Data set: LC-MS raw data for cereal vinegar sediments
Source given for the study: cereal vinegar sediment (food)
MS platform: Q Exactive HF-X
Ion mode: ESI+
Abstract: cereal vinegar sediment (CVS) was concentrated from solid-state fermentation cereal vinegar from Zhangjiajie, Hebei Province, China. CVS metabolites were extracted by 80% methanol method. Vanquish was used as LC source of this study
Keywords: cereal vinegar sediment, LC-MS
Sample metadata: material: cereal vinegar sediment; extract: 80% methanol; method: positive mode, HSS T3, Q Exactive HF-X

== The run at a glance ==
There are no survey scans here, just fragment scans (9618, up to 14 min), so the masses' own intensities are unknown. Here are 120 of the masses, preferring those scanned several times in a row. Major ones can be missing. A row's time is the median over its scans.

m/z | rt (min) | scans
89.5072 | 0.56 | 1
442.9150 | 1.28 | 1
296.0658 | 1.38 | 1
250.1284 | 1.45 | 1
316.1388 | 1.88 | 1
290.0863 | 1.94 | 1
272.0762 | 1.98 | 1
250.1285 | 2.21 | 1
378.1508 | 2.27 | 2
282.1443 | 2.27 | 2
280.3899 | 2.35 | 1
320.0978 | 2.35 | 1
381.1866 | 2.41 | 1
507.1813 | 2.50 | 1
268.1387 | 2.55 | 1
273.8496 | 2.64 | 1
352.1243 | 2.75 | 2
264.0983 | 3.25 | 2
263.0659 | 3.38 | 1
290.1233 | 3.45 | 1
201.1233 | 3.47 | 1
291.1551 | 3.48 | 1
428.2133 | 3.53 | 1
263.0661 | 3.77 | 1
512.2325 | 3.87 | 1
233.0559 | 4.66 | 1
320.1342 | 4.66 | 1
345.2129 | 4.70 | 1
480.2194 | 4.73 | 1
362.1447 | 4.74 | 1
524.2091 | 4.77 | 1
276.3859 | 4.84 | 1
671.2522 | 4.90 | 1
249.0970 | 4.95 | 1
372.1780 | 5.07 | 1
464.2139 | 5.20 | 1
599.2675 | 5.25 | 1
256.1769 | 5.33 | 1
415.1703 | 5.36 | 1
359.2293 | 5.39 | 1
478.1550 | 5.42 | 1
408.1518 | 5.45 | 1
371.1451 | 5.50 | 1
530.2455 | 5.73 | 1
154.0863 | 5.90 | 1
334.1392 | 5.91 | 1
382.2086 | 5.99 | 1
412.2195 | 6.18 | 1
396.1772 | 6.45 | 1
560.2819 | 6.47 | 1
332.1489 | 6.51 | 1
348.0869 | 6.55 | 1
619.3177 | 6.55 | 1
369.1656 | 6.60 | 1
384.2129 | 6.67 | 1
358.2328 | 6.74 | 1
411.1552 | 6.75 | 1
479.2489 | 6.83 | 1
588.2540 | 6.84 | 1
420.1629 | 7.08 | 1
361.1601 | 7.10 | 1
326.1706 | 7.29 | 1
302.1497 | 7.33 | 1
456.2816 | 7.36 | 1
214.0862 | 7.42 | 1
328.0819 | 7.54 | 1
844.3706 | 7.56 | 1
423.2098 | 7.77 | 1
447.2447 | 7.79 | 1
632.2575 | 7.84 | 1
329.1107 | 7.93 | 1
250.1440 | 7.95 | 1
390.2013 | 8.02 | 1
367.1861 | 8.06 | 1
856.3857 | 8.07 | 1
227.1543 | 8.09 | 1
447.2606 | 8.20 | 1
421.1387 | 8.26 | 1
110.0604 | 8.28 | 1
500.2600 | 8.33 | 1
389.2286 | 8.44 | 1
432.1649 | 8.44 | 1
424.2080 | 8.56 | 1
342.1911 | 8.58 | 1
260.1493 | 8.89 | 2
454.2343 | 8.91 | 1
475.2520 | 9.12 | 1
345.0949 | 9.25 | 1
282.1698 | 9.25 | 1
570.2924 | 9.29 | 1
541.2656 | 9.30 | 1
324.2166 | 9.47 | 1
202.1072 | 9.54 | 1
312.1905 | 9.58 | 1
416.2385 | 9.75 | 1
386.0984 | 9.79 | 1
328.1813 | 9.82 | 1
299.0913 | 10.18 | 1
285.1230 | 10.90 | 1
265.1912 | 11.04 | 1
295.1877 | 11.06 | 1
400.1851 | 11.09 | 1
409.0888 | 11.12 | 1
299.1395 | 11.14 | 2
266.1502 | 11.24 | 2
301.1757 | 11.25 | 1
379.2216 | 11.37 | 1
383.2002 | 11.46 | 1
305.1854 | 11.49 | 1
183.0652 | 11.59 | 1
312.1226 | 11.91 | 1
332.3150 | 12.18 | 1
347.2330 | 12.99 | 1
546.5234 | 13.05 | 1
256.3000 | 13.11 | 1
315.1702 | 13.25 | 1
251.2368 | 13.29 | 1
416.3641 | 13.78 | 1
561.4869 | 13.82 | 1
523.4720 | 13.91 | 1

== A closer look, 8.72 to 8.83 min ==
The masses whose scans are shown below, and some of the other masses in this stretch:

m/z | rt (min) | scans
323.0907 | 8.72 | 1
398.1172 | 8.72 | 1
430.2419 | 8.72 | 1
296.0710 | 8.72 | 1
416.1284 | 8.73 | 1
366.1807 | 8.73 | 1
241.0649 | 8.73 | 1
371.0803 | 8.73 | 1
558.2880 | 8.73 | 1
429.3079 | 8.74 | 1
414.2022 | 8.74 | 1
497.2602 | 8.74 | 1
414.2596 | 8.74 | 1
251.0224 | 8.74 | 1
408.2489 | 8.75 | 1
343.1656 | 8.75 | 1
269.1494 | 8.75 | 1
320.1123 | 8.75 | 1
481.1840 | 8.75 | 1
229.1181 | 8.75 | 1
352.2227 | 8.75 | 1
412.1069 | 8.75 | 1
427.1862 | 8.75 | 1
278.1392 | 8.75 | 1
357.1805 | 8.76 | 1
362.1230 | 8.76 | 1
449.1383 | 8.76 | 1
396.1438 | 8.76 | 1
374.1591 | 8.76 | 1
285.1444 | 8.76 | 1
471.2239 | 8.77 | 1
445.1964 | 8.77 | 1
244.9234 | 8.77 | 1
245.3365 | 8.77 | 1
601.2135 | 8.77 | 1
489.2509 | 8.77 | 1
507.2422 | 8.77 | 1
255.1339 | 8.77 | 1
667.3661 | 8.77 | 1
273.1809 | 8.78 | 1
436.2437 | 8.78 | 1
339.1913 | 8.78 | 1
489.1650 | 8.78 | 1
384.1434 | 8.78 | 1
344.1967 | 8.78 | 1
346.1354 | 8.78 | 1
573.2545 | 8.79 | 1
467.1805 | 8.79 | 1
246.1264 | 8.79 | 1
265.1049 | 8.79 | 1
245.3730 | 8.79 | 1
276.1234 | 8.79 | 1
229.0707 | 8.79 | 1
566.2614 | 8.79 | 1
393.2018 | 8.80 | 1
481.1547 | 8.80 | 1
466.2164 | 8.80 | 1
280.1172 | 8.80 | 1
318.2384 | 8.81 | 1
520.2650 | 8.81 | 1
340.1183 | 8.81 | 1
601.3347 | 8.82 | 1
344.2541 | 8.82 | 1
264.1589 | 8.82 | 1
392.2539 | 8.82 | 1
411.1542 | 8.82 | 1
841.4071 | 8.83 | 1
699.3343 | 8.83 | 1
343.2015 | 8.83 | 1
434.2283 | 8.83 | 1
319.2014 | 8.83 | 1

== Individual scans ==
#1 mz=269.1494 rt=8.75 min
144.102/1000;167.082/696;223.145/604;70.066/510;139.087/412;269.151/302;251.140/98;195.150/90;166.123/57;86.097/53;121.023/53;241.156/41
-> C13H21N2O4+; most likely C13H20N2O4 as [M+H]+. No structure assigned. Estimated probability 0.98. Class: Carboxylic acids and derivatives.
Peak assignments:
m/z 269.151 C13H21N2O4+ precursor
m/z 251.140 C13H19N2O3+
m/z 241.156 C12H21N2O3+
m/z 223.145 C12H19N2O2+
m/z 195.150 C11H19N2O+
m/z 167.082 C8H11N2O2+
m/z 166.123 C10H16NO+
m/z 144.102 C7H14NO2+
m/z 139.087 C7H11N2O+
m/z 86.097 C5H12N+
m/z 70.066 C4H8N+

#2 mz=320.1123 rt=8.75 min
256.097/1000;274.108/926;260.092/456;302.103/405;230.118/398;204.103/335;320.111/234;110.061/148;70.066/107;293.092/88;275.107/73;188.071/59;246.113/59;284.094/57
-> C16H18NO6+; most likely C16H17NO6 as [M+H]+. No structure assigned. Estimated probability 0.96.
Peak assignments:
m/z 320.111 C16H18NO6+ precursor
m/z 302.103 C16H16NO5+
m/z 284.094 C16H14NO4+
m/z 274.108 C15H16NO4+
m/z 260.092 C14H14NO4+
m/z 256.097 C15H14NO3+
m/z 246.113 C14H16NO3+
m/z 230.118 C14H16NO2+
m/z 204.103 C12H14NO2+
m/z 188.071 C11H10NO2+
m/z 110.061 C6H8NO+
m/z 70.066 C4H8N+

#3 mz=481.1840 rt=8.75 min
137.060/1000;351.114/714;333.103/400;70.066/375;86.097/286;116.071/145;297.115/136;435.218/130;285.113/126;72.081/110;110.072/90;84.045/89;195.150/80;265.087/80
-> By mass alone: 116.071 C5H10NO2+, 110.072 C5H8N3+, 86.097 C5H12N+, 84.045 C4H6NO+, 72.081 C4H10N+, 70.066 C4H8N+. Often a marker: 86.097 (leucine or isoleucine immonium), 70.066 (proline immonium); isomers are possible. No confident formula. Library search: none.

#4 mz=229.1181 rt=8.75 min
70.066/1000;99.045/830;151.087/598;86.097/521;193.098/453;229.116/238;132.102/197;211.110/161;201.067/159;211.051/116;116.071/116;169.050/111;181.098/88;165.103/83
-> C10H17N2O4+; most likely C10H16N2O4 as [M+H]+. No structure assigned. Estimated probability 0.85.
Peak assignments:
m/z 193.098 C10H13N2O2+
m/z 181.098 C9H13N2O2+
m/z 169.050 C8H9O4+
m/z 165.103 C9H13N2O+
m/z 151.087 C8H11N2O+
m/z 132.102 C6H14NO2+
m/z 116.071 C5H10NO2+
m/z 99.045 C5H7O2+
m/z 86.097 C5H12N+
m/z 70.066 C4H8N+

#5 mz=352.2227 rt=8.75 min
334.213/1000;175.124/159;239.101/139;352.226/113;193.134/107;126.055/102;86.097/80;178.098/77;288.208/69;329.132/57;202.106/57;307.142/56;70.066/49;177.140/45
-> C18H30N3O4+; most likely C18H29N3O4 as [M+H]+. No structure assigned.

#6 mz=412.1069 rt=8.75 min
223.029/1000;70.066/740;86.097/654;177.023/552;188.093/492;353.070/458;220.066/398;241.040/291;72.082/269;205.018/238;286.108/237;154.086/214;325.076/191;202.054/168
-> By mass alone: 86.097 C5H12N+, 72.082 C4H10N+, 70.066 C4H8N+. Often a marker: 86.097 (leucine or isoleucine immonium), 70.066 (proline immonium); isomers are possible. Formula candidates: C18H22NO8S+, score 0.12. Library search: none.

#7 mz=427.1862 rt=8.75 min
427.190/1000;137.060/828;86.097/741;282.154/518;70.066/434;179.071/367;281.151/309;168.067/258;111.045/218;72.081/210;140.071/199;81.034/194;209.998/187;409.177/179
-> Tentative composition C23H27N2O6+. Estimated probability 0.52.
Peak assignments:
m/z 427.190 C23H27N2O6+ precursor
m/z 409.177 C23H25N2O5+
m/z 281.151 C14H21N2O4+
m/z 179.071 C10H11O3+
m/z 168.067 C8H10NO3+
m/z 140.071 C7H10NO2+
m/z 137.060 C8H9O2+
m/z 111.045 C6H7O2+
m/z 86.097 C5H12N+
m/z 81.034 C5H5O+
m/z 72.081 C4H10N+
m/z 70.066 C4H8N+

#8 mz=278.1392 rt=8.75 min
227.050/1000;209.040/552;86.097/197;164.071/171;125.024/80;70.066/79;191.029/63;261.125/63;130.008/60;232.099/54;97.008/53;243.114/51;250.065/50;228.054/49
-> Tentative composition C15H20NO4+. A better scan would help confirm this. Much of the strong signal is not assigned to this ion.

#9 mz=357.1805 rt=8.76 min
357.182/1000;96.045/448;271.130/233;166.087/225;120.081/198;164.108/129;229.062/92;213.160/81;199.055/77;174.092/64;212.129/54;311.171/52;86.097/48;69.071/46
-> Ion formula C20H25N2O4+; adduct and structure open. Estimated probability 0.97. Class: Carboxylic acids and derivatives.
Peak assignments:
m/z 357.182 C20H25N2O4+ precursor
m/z 229.062 C12H9N2O3+
m/z 212.129 C11H18NO3+
m/z 174.092 C11H12NO+
m/z 166.087 C9H12NO2+
m/z 164.108 C10H14NO+
m/z 120.081 C8H10N+
m/z 96.045 C5H6NO+
m/z 86.097 C5H12N+
m/z 69.071 C5H9+

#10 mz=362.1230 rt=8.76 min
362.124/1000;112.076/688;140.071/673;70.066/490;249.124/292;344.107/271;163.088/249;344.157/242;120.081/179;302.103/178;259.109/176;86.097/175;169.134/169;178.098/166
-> Tentative composition C18H20NO7+. Estimated probability 0.59.
Peak assignments:
m/z 362.124 C18H20NO7+ precursor
m/z 302.103 C16H16NO5+
m/z 140.071 C7H10NO2+
m/z 120.081 C8H10N+
m/z 112.076 C6H10NO+
m/z 86.097 C5H12N+
m/z 70.066 C4H8N+

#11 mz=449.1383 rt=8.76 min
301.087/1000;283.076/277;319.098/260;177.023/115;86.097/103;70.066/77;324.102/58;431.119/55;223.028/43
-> By mass alone: 86.097 C5H12N+, 70.066 C4H8N+. No confident formula. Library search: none.

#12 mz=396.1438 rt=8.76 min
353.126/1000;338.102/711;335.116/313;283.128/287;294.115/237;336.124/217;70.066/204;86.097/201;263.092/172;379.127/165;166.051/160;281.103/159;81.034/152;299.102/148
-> Losses from the precursor: C2H4O2 to 336.124. By mass alone: 86.097 C5H12N+, 81.034 C5H5O+, 70.066 C4H8N+. Often a marker: 86.097 (leucine or isoleucine immonium), 70.066 (proline immonium); isomers are possible. Formula candidates: C14H26N3O8S+, score 0.09. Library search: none.

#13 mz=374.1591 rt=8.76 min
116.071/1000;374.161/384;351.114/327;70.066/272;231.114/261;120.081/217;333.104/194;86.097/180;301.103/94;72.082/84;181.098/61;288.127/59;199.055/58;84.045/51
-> By mass alone: 120.081 C8H10N+, 116.071 C5H10NO2+, 86.097 C5H12N+, 84.045 C4H6NO+, 72.082 C4H10N+, 70.066 C4H8N+. Often a marker: 120.081 (phenylalanine immonium), 86.097 (leucine or isoleucine immonium), 70.066 (proline immonium); isomers are possible. No confident formula. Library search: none.

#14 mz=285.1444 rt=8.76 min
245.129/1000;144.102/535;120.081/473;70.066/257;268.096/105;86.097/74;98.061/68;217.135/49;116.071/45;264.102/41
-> Tentative composition C13H21N2O5+. This ion alone may not settle the call. Estimated probability 0.82.
Peak assignments:
m/z 144.102 C7H14NO2+
m/z 120.081 C8H10N+
m/z 116.071 C5H10NO2+
m/z 98.061 C5H8NO+
m/z 86.097 C5H12N+
m/z 70.066 C4H8N+

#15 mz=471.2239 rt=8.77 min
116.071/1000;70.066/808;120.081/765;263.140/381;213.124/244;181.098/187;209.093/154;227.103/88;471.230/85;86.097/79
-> C24H31N4O6+; most likely C24H30N4O6 as [M+H]+. No structure assigned. Estimated probability 0.94. Class: Polypeptides.
Peak assignments:
m/z 471.230 C24H31N4O6+ precursor
m/z 263.140 C14H19N2O3+
m/z 227.103 C10H15N2O4+
m/z 213.124 C10H17N2O3+
m/z 209.093 C10H13N2O3+
m/z 181.098 C9H13N2O2+
m/z 120.081 C8H10N+
m/z 116.071 C5H10NO2+
m/z 86.097 C5H12N+
m/z 70.066 C4H8N+
Possible structures (probability):
O=C1CCC(C(=O)N2CCCC2C(=O)NC(Cc2ccccc2)C(=O)N2CCCC2C(=O)O)N1 as [M+H]+ (in silico) (7%)
O=C1CCC(C(=O)N2CCCC2C(=O)N2CCCC2C(=O)NC(Cc2ccccc2)C(=O)O)N1 as [M+H]+ (in silico) (5%)
NC(CCC(=O)O)C(=O)N1CCCC1C(=O)NC(Cc1ccccc1)C(=O)N1CCCC1C(=O)O as [M+H-H2O]+ (in silico) (3%)
none of these (85%)

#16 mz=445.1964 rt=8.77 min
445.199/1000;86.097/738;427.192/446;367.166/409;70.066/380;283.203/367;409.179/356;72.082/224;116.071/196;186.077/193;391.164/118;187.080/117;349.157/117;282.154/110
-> By mass alone: 116.071 C5H10NO2+, 86.097 C5H12N+, 72.082 C4H10N+, 70.066 C4H8N+. Often a marker: 86.097 (leucine or isoleucine immonium), 70.066 (proline immonium); isomers are possible. No confident formula. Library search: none.

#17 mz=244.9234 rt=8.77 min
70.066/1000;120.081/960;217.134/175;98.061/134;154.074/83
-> No confident formula. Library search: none.

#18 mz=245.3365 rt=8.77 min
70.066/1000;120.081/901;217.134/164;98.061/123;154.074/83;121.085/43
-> No confident formula. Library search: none.

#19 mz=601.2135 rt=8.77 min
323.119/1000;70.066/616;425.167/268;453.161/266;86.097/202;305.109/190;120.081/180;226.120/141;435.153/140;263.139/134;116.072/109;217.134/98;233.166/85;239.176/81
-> By mass alone: 120.081 C8H10N+, 116.072 C5H10NO2+, 86.097 C5H12N+, 70.066 C4H8N+. Often a marker: 120.081 (phenylalanine immonium), 86.097 (leucine or isoleucine immonium), 70.066 (proline immonium); isomers are possible. Formula candidates: C28H33N4O11+, score 0.09. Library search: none.

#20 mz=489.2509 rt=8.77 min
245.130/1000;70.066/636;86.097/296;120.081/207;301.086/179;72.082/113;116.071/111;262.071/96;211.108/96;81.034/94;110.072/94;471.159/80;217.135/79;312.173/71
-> The ion at 245.130 would be the monomer if this is a proton-bound dimer. By mass alone: 120.081 C8H10N+, 116.071 C5H10NO2+, 110.072 C5H8N3+, 86.097 C5H12N+, 81.034 C5H5O+, 72.082 C4H10N+, 70.066 C4H8N+. Often a marker: 120.081 (phenylalanine immonium), 86.097 (leucine or isoleucine immonium), 70.066 (proline immonium); isomers are possible. No confident formula. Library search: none.

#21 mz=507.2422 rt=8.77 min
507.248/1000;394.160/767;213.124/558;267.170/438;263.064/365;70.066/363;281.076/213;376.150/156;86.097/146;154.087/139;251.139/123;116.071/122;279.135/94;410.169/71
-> By mass alone: 154.087 C8H12NO2+, 116.071 C5H10NO2+, 86.097 C5H12N+, 70.066 C4H8N+. Often a marker: 86.097 (leucine or isoleucine immonium), 70.066 (proline immonium); isomers are possible. No confident formula. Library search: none.

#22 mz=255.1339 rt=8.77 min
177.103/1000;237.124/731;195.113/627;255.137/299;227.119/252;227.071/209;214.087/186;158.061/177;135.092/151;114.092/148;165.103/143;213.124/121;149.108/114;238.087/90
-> C12H19N2O4+; most likely C12H18N2O4 as [M+H]+. No structure assigned. Estimated probability 0.93.
Peak assignments:
m/z 255.137 C12H19N2O4+ precursor
m/z 237.124 C12H17N2O3+
m/z 213.124 C10H17N2O3+
m/z 195.113 C10H15N2O2+
m/z 177.103 C10H13N2O+
m/z 165.103 C9H13N2O+
m/z 158.061 C10H8NO+
m/z 149.108 C9H13N2+
m/z 135.092 C8H11N2+
m/z 114.092 C6H12NO+

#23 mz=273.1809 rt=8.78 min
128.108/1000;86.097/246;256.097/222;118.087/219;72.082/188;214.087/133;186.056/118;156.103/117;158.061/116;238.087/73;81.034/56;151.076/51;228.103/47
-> C13H25N2O4+; most likely C13H24N2O4 as [M+H]+. No structure assigned. Estimated probability 1.00. Class: Carboxylic acids and derivatives.
Peak assignments:
m/z 156.103 C8H14NO2+
m/z 128.108 C7H14NO+
m/z 118.087 C5H12NO2+
m/z 86.097 C5H12N+
m/z 81.034 C5H5O+
m/z 72.082 C4H10N+

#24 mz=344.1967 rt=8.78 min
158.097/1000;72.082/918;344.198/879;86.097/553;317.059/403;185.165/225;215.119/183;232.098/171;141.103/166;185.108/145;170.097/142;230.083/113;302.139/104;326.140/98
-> Tentative composition C19H26N3O3+. This ion alone may not settle the call. Estimated probability 0.61.
Peak assignments:
m/z 344.198 C19H26N3O3+ precursor
m/z 232.098 C13H14NO3+
m/z 230.083 C13H12NO3+
m/z 215.119 C13H15N2O+
m/z 185.165 C10H21N2O+
m/z 185.108 C12H13N2+
m/z 170.097 C12H12N+
m/z 158.097 C11H12N+
m/z 141.103 C7H13N2O+
m/z 86.097 C5H12N+
m/z 72.082 C4H10N+

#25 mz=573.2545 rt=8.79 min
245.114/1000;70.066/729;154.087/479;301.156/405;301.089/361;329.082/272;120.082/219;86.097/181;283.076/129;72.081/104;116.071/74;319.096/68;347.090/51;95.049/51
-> Formula only (level 4): C27H31F3N8O3, [M+H]+.
Peak assignments:
m/z 329.082 C14H10FN6O3+
m/z 301.089 C20H13O3+
m/z 245.114 C16H15F2+
m/z 154.087 C8H12NO2+
m/z 116.071 C5H10NO2+
m/z 95.049 C6H7O+
m/z 86.097 C5H12N+
m/z 72.081 C4H10N+
m/z 70.066 C4H8N+

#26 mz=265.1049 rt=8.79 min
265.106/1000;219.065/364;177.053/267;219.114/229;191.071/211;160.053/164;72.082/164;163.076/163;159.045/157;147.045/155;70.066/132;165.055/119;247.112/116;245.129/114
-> Losses from the precursor: C2H6O to 219.065. By mass alone: 72.082 C4H10N+, 70.066 C4H8N+. Often a marker: 70.066 (proline immonium); isomers are possible. No confident formula. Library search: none.

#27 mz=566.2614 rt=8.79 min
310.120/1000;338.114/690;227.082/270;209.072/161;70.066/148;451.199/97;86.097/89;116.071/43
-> C29H36N5O7+; most likely C29H35N5O7 as [M+H]+. No structure assigned. Estimated probability 0.98. Class: Carboxylic acids and derivatives.
Peak assignments:
m/z 451.199 C24H27N4O5+
m/z 338.114 C18H16N3O4+
m/z 310.120 C17H16N3O3+
m/z 227.082 C13H11N2O2+
m/z 209.072 C13H9N2O+
m/z 116.071 C5H10NO2+
m/z 86.097 C5H12N+
m/z 70.066 C4H8N+
Possible structures for C29H35N5O7 [M+H]+ (probability):
Cc1nc(C(=O)NC(CCC(=O)O)C(=O)NC(CC(C)C)C(=O)N2CCCC2C(=O)O)cc2c1[nH]c1ccccc12 (in silico) (7%)
CCC(C)C(NC(=O)C(CCC(=O)O)NC(=O)c1cc2c([nH]c3ccccc32)c(C)n1)C(=O)N1CCCC1C(=O)O (in silico) (7%)
none of these (86%)

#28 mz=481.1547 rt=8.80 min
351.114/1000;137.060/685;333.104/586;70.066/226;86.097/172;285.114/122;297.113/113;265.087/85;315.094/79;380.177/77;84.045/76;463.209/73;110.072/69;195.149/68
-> By mass alone: 110.072 C5H8N3+, 86.097 C5H12N+, 84.045 C4H6NO+, 70.066 C4H8N+. Often a marker: 86.097 (leucine or isoleucine immonium), 70.066 (proline immonium); isomers are possible. No confident formula. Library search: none.

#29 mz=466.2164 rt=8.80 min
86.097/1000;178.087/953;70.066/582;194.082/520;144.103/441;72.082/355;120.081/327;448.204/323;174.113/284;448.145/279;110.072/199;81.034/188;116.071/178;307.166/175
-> By mass alone: 144.103 C7H14NO2+, 120.081 C8H10N+, 116.071 C5H10NO2+, 110.072 C5H8N3+, 86.097 C5H12N+, 81.034 C5H5O+, 70.066 C4H8N+. Often a marker: 120.081 (phenylalanine immonium), 110.072 (histidine immonium), 86.097 (leucine or isoleucine immonium); isomers are possible. Formula candidates: C20H33N3NaO8+, score 0.11; C22H32N3O8+, score 0.08. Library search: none.

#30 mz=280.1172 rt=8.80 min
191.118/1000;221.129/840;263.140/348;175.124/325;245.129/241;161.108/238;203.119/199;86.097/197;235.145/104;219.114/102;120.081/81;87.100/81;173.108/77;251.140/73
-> Ion formula C14H18NO5+; adduct and structure open. A better scan would help confirm this. Much of the strong signal is not assigned to this ion.

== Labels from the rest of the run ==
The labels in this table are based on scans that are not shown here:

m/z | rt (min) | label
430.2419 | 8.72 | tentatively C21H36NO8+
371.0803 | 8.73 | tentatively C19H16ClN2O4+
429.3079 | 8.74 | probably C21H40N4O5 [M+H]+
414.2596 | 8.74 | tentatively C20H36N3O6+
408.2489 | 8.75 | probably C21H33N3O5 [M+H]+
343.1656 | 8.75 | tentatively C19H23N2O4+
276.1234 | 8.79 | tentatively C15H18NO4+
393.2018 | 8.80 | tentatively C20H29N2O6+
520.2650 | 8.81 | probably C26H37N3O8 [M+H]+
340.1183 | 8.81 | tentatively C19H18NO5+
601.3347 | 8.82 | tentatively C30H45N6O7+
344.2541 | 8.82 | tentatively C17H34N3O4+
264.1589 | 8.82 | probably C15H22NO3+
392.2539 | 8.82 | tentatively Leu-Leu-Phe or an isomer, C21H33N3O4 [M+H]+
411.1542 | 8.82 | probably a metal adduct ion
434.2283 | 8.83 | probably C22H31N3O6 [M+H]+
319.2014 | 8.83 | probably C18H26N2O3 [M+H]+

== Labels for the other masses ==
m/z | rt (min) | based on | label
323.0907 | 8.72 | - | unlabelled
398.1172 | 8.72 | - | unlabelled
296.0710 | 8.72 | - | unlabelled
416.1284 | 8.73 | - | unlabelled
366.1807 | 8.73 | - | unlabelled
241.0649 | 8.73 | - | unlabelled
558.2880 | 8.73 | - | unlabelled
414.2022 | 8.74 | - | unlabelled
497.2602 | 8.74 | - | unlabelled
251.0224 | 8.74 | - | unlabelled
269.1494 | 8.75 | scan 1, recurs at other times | probably C13H20N2O4 [M+H]+ (perhaps background, or a peak's tail)
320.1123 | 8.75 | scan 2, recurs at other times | probably C16H17NO6 [M+H]+ (perhaps background, or a peak's tail)
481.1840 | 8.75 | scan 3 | unlabelled
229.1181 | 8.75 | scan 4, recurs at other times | probably C10H16N2O4 [M+H]+ (perhaps background, or a peak's tail)
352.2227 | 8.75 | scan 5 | probably C18H29N3O4 [M+H]+
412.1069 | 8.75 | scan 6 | unlabelled
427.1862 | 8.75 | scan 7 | tentatively C23H27N2O6+
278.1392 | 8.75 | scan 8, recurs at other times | tentatively C15H20NO4+ (the spectrum may be mixed) (perhaps background, or a peak's tail)
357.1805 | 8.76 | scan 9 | C20H25N2O4+
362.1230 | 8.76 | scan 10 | tentatively C18H20NO7+
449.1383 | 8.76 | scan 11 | unlabelled
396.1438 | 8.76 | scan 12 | unlabelled
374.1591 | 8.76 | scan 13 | unlabelled
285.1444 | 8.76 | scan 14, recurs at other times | tentatively C13H21N2O5+ (perhaps background, or a peak's tail)
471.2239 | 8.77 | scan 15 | probably C24H30N4O6 [M+H]+
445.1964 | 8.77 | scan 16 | unlabelled
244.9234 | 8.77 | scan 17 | unlabelled
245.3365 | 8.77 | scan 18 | unlabelled
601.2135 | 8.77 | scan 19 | unlabelled
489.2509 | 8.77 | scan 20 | unlabelled
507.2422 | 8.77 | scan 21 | unlabelled
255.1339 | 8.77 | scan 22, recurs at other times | probably C12H18N2O4 [M+H]+ (perhaps background, or a peak's tail)
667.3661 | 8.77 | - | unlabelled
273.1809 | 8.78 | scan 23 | probably C13H24N2O4 [M+H]+
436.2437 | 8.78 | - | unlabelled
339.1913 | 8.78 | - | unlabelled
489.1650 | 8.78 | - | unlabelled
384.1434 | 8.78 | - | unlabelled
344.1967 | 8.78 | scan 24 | tentatively C19H26N3O3+
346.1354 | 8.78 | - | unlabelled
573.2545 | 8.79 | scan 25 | probably C27H31F3N8O3 [M+H]+
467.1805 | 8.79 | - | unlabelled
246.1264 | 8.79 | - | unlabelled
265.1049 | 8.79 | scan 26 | unlabelled
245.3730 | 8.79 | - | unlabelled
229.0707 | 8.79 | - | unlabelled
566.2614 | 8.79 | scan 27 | probably C29H35N5O7 [M+H]+
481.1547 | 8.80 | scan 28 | unlabelled
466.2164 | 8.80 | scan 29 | unlabelled
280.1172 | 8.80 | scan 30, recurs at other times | probably C14H18NO5+ (the spectrum may be mixed) (perhaps background, or a peak's tail)
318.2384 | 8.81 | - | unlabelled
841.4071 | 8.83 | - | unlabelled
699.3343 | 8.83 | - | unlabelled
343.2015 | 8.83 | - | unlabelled